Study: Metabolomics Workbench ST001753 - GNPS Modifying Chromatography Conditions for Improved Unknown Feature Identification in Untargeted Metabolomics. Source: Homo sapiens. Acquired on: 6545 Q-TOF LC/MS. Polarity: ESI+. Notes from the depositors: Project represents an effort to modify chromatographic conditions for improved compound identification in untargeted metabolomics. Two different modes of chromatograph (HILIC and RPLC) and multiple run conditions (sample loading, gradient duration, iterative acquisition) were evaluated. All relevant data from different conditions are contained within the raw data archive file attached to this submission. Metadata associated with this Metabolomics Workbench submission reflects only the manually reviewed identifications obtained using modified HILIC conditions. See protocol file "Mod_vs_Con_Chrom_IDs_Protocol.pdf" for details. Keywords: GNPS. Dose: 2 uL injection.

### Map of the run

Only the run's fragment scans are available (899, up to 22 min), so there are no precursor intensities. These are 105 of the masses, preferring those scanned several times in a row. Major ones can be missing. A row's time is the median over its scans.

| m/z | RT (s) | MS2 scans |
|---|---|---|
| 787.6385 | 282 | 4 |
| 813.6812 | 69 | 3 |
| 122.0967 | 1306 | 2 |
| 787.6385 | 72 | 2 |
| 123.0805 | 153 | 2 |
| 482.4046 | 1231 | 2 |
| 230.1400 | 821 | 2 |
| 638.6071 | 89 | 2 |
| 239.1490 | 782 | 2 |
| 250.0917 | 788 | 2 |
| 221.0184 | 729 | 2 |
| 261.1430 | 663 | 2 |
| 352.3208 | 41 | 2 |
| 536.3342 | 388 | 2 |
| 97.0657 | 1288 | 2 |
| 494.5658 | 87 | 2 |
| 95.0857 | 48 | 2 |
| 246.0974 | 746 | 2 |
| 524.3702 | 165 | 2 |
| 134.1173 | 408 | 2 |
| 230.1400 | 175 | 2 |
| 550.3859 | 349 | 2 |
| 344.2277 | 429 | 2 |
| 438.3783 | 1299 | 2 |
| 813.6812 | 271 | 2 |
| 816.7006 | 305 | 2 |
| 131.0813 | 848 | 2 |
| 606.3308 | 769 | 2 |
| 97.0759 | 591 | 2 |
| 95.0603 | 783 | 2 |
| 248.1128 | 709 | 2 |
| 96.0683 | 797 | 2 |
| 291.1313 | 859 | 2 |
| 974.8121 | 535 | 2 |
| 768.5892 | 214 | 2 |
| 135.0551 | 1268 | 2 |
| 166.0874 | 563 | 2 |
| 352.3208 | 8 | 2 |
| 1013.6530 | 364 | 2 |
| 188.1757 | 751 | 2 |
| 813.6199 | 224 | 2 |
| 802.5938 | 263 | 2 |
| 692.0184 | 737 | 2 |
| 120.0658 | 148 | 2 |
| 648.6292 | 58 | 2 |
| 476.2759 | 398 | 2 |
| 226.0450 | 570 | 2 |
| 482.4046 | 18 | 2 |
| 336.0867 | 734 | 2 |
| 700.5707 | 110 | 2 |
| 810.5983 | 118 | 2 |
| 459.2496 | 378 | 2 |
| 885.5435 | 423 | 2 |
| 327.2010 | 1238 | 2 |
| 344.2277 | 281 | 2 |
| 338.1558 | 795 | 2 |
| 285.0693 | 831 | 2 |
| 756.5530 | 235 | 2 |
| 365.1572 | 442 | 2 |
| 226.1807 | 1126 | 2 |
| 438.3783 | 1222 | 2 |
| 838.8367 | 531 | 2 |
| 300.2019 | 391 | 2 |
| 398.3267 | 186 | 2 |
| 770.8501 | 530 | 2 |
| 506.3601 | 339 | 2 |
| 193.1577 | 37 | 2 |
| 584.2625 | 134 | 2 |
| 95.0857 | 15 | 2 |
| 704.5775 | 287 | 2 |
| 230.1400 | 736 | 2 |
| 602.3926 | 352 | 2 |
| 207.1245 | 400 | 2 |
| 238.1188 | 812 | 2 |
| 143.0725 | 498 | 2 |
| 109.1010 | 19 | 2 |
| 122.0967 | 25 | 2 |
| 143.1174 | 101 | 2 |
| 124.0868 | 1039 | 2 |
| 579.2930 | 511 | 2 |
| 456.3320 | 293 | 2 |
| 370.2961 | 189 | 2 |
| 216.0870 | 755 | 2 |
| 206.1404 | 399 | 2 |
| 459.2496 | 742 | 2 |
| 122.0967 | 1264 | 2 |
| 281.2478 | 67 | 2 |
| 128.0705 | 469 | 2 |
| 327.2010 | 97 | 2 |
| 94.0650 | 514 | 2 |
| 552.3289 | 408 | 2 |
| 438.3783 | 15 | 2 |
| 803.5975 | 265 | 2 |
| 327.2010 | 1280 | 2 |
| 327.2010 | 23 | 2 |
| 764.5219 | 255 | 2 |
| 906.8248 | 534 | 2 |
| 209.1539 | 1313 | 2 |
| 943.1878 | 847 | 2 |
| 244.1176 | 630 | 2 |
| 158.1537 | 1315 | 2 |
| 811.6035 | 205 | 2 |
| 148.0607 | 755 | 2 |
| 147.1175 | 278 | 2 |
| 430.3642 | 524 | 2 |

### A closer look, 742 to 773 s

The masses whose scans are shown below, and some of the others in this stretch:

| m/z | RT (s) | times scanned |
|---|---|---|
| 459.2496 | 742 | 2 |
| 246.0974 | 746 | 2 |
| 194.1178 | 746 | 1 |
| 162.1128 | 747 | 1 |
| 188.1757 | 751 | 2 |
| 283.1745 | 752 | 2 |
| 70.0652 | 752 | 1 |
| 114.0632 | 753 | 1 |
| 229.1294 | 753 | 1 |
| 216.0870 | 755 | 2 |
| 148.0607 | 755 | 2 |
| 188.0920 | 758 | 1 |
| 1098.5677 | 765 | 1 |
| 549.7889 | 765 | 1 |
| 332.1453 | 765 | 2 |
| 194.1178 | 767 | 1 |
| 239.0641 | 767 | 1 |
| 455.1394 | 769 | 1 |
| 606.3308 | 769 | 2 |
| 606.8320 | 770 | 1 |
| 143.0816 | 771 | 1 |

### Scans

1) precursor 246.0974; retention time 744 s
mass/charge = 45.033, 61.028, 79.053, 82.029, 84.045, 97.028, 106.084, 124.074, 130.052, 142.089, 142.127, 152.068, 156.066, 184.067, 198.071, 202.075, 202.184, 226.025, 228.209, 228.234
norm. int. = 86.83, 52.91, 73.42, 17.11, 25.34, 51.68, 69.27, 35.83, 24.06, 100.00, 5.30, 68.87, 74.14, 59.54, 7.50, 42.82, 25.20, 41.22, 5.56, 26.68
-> Losses from the precursor: C6H10O5 to 84.045. Fragments with one fitting formula: 156.066 C7H10NO3+, 97.028 C5H5O2+, 84.045 C4H6NO+, 82.029 C4H4NO+, 61.028 C2H5O2+. No confident formula. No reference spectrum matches.

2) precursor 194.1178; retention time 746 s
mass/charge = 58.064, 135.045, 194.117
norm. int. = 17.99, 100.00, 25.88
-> [M]+ of C11H16NO2; a weak lead is (4-carboxyphenyl)methyl-trimethylazanium, C[N+](C)(C)Cc1ccc(C(=O)O)cc1 or something close to it.
Fragment ions: 194.117 C11H16NO2+ precursor; 135.045 C8H7O2+ loss of C3H9N; 58.064 C3H8N+
Structure candidates for C11H16NO2 [M]+, most likely first: (4-carboxyphenyl)methyl-trimethylazanium, C[N+](C)(C)Cc1ccc(C(=O)O)cc1 (0.35); (3-carboxyphenyl)methyl-trimethylazanium, C[N+](C)(C)Cc1cccc(C(=O)O)c1 (0.06); other (0.59)

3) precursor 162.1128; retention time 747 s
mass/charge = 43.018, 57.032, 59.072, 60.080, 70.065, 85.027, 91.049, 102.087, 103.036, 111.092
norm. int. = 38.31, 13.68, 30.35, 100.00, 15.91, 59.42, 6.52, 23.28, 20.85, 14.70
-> Putatively Carnitine (C7H16NO3, [M]+): C[N+](C)(C)CC(O)CC(=O)O.
Fragment ions: 60.080 C3H10N+ protonated trimethylamine; 43.018 C2H3O+

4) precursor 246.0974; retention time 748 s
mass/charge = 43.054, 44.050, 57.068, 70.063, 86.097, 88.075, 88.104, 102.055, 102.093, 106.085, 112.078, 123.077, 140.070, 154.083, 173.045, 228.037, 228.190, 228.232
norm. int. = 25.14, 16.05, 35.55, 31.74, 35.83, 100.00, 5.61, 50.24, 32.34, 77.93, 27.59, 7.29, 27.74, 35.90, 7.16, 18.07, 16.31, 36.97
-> Ion formula probably C10H16NO6+. Another ion of the same compound would help confirm this.
Fragment ions: 173.045 C7H9O5+ loss of C3H7NO; 140.070 C7H10NO2+; 106.085 C4H12NO2+; 102.055 C4H8NO2+; 88.075 C4H10NO+; 86.097 C5H12N+; 44.050 C2H6N+; 43.054 C3H7+

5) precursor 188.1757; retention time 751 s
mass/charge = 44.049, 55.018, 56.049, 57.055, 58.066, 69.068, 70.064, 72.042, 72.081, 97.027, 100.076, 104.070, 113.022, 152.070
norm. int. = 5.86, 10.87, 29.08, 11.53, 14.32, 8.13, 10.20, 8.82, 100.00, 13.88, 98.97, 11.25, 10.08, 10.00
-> [M+H]+ of C9H21N3O; best candidate, uncertain: N1-Acetylspermidine, CC(=O)NCCCNCCCCN. Class: Carboximidic acids and derivatives.
Fragment ions: 100.076 C5H10NO+ loss of C4H12N2; 72.081 C4H10N+; 56.049 C3H6N+; 55.018 C3H3O+; 44.049 C2H6N+
Structure candidates for C9H21N3O [M+H]+, most likely first: N1-Acetylspermidine, CC(=O)NCCCNCCCCN (0.69); other (0.31)

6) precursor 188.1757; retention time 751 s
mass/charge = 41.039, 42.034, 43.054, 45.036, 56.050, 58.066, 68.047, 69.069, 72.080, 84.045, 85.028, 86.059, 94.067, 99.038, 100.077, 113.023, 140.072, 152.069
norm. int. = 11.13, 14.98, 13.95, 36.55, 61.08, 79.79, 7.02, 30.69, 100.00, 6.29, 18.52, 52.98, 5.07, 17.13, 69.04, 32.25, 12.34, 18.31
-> C9H22N3O+; most likely C9H21N3O as [M+H]+. No structure assigned.
Fragment ions: 86.059 C4H8NO+; 84.045 C4H6NO+; 72.080 C4H10N+; 69.069 C5H9+; 56.050 C3H6N+; 43.054 C3H7+; 42.034 C2H4N+; 41.039 C3H5+
Structure candidates for C9H21N3O [M+H]+, most likely first: N1-Acetylspermidine, CC(=O)NCCCNCCCCN (0.39); other (0.61)

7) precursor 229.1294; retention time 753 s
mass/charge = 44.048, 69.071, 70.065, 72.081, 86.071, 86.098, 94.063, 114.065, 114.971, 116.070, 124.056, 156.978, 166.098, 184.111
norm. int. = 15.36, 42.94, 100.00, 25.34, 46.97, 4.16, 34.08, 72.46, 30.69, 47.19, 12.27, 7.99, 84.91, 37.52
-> [M+H]+ of C9H16N4O3; best candidate, uncertain: CC1NC(=NCCCC(N)C(=O)O)N=C1O. The call may need more than this one scan.
Fragment ions: 166.098 C8H12N3O+ loss of CH5NO2; 116.070 C5H10NO2+; 86.071 C3H8N3+; 72.081 C4H10N+; 70.065 C4H8N+
Structure candidates for C9H16N4O3 [M+H]+, most likely first: CC1NC(=NCCCC(N)C(=O)O)N=C1O (0.62); other (0.38)

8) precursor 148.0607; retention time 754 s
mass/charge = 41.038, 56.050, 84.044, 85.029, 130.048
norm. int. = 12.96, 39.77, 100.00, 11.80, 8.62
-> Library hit: glutamic acid; C5H9NO4; [M+H]+; NC(CCC(=O)O)C(=O)O.
Fragment ions: 85.029 C4H5O2+ loss of CH5NO2; 84.044 C4H6NO+ loss of CH2O2 + H2O; 56.050 C3H6N+ loss of C2H4O4; 41.038 C3H5+

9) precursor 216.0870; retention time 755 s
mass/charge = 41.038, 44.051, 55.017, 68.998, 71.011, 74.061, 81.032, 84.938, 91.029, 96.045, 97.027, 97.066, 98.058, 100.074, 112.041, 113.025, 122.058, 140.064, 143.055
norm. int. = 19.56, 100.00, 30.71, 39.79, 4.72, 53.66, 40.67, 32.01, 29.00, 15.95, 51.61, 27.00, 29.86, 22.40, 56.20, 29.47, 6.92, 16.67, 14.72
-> Ion formula probably C9H14NO5+. Another ion of the same compound would help confirm this.

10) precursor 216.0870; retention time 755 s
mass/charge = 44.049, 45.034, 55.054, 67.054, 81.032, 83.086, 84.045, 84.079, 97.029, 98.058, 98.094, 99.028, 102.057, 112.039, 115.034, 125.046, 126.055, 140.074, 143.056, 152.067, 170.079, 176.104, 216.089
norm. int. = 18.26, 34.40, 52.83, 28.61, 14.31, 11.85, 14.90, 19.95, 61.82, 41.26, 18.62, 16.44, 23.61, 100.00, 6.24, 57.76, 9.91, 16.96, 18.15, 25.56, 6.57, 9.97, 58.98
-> Losses from the precursor: C5H8O4 to 84.045. Fragments with one fitting formula: 126.055 C6H8NO2+, 112.039 C5H6NO2+, 97.029 C5H5O2+, 84.045 C4H6NO+, 83.086 C6H11+, 67.054 C5H7+, 55.054 C4H7+, 44.049 C2H6N+. No confident formula. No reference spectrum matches.

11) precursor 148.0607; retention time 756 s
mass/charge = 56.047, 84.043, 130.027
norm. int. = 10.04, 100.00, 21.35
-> Ion formula probably C5H10NO4+.

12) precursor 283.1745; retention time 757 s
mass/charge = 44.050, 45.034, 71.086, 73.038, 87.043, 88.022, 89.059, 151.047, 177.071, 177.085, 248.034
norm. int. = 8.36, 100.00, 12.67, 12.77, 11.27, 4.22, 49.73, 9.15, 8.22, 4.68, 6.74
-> [M+H]+ of C12H26O7; best candidate, uncertain: Hexaethylene glycol, OCCOCCOCCOCCOCCOCCO. The call may need more than this one scan.
Fragment ions: 87.043 C4H7O2+; 71.086 C5H11+; 45.034 C2H5O+
Structure candidates for C12H26O7 [M+H]+, most likely first: Hexaethylene glycol, OCCOCCOCCOCCOCCOCCO (0.57); other (0.43)

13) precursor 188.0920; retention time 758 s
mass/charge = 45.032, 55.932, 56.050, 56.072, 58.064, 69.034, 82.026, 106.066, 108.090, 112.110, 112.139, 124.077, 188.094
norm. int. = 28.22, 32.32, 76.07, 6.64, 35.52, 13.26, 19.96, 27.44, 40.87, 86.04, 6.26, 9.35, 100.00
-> Losses from the precursor: CH2O2 + H2O to 124.077, C5H8O4 to 56.050. Fragments with one fitting formula: 69.034 C4H5O+, 56.050 C3H6N+. No confident formula. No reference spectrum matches.

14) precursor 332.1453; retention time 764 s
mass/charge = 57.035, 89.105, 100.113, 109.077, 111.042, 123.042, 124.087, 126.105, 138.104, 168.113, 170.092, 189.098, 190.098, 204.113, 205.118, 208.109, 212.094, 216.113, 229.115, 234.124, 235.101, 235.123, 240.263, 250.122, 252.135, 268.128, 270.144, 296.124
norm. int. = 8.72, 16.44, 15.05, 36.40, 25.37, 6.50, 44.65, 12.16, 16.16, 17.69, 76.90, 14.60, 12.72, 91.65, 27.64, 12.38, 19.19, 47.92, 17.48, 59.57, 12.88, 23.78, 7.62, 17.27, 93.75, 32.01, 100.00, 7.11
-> C13H22N3O7+; most likely C13H21N3O7 as [M+H]+. No structure assigned.
Fragment ions: 296.124 C13H18N3O5+ loss of 2 H2O; 270.144 C12H20N3O4+ loss of CH2O3; 252.135 C12H18N3O3+ loss of CH4O4; 234.124 C12H16N3O2+; 216.113 C12H14N3O+; 208.109 C10H14N3O2+; 204.113 C11H14N3O+; 190.098 C10H12N3O+; 170.092 C7H12N3O2+; 168.113 C8H14N3O+; 124.087 C6H10N3+; 111.042 C4H5N3O+•; 100.113 C6H14N+
Structure candidates for C13H21N3O7 [M+H]+, most likely first: Cn1cnc(CC(NCC(=O)C(O)C(O)C(O)CO)C(=O)O)c1 (in silico) (0.08); Cn1cnc(CC(NCC2(O)OC(CO)C(O)C2O)C(=O)O)c1 (in silico) (0.04); other (0.88)

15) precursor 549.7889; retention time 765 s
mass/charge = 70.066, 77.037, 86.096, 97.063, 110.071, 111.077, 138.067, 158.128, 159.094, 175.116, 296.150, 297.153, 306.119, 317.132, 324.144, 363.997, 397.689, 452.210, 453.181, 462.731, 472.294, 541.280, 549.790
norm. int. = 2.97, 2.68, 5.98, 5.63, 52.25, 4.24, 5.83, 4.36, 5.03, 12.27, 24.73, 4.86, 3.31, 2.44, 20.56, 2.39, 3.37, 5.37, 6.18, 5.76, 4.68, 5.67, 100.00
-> Fragments with one fitting formula: 110.071 C5H8N3+, 86.096 C5H12N+. No confident formula. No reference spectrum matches.

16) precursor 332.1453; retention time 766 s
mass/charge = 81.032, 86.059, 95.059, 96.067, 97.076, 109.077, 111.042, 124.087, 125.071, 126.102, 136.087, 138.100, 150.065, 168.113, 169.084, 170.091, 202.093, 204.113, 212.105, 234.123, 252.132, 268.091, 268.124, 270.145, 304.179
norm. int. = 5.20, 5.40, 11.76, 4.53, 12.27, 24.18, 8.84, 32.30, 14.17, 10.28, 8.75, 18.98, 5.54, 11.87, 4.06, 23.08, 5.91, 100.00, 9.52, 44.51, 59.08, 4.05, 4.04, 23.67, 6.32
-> C13H22N3O7+; most likely C13H21N3O7 as [M+H]+. No structure assigned.
Fragment ions: 270.145 C12H20N3O4+ loss of CH2O3; 234.123 C12H16N3O2+; 204.113 C11H14N3O+; 168.113 C8H14N3O+; 150.065 C7H8N3O+; 136.087 C7H10N3+; 126.102 C6H12N3+; 125.071 C6H9N2O+; 124.087 C6H10N3+; 97.076 C5H9N2+; 95.059 C5H7N2+; 86.059 C4H8NO+
Structure candidates for C13H21N3O7 [M+H]+, most likely first: Cn1cnc(CC(NCC(=O)C(O)C(O)C(O)CO)C(=O)O)c1 (in silico) (0.08); Cn1cnc(CC(NCC2(O)OC(CO)C(O)C2O)C(=O)O)c1 (in silico) (0.04); other (0.88)

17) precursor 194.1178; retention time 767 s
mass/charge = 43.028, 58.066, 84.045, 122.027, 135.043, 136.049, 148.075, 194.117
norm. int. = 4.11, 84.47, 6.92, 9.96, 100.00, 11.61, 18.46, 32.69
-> Ion formula probably C11H16NO2+. The call may need more than this one scan.

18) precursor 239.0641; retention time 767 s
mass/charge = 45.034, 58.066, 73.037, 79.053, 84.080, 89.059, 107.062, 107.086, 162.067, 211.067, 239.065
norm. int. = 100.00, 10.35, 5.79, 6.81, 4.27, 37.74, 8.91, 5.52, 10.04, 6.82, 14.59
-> C8H12N2NaO5+; most likely C8H12N2O5 as [M+Na]+. No structure assigned. Class: Carboxylic acids and derivatives. Another ion of the same compound would help confirm this.
Fragment ions: 239.065 C8H12N2NaO5+ precursor; 107.086 C8H11+; 89.059 C4H9O2+; 84.080 C5H10N+; 45.034 C2H5O+

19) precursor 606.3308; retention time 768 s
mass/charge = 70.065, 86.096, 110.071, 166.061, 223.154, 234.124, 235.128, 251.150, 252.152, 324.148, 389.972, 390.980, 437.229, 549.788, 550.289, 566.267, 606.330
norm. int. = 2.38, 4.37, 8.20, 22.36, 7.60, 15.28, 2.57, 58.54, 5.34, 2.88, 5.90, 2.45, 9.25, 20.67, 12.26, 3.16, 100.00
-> Fragments with one fitting formula: 110.071 C5H8N3+, 86.096 C5H12N+. No confident formula. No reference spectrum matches.

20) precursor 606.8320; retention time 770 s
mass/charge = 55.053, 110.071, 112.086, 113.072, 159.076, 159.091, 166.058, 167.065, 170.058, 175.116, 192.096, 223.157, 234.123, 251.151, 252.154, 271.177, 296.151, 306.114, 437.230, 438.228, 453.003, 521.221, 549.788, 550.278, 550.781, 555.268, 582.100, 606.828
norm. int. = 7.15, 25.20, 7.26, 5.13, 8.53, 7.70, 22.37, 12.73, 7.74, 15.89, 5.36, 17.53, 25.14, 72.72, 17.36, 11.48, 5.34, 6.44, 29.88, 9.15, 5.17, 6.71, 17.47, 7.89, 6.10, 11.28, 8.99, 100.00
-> Fragments with one fitting formula: 159.091 C10H11N2+, 159.076 C6H11N2O3+, 110.071 C5H8N3+. No confident formula. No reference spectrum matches.

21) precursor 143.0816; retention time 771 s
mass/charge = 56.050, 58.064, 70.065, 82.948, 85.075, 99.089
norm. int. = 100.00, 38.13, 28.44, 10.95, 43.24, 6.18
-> Ion formula probably C6H11N2O2+. May be an in-source fragment.
Fragment ions: 70.065 C4H8N+ loss of C2H3NO2; 56.050 C3H6N+ loss of C3H5NO2

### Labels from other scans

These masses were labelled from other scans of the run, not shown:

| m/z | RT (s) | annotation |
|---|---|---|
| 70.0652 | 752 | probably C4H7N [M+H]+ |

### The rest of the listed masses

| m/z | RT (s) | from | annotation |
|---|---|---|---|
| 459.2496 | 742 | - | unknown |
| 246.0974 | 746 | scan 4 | tentatively C10H16NO6+ |
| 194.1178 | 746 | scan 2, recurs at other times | tentatively (4-carboxyphenyl)methyl-trimethylazanium or an isomer, C11H16NO2 [M]+, usually a lab contaminant (perhaps background, or a peak's tail) |
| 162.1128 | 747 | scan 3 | putatively Carnitine, C7H16NO3 [M]+ |
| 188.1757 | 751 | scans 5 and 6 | tentatively N1-Acetylspermidine, C9H21N3O [M+H]+ |
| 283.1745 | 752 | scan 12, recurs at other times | tentatively Hexaethylene glycol, C12H26O7 [M+H]+, usually a lab contaminant (perhaps background, or a peak's tail) |
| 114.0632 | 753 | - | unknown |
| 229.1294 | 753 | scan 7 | tentatively CC1NC(=NCCCC(N)C(=O)O)N=C1O, C9H16N4O3 [M+H]+ |
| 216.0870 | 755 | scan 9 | tentatively C9H14NO5+ |
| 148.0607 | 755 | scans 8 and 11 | putatively glutamic acid, C5H9NO4 [M+H]+ |
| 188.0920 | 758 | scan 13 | unknown |
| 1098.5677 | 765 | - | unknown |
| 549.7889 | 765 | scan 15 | unknown |
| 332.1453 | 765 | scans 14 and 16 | probably C13H21N3O7 [M+H]+ |
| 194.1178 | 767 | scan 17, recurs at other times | tentatively C11H16NO2+ (perhaps background, or a peak's tail) |
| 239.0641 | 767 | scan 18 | probably C8H12N2O5 [M+Na]+ |
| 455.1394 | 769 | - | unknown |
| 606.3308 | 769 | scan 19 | unknown |
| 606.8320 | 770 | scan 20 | unknown |
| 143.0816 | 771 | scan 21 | tentatively C6H11N2O2+ |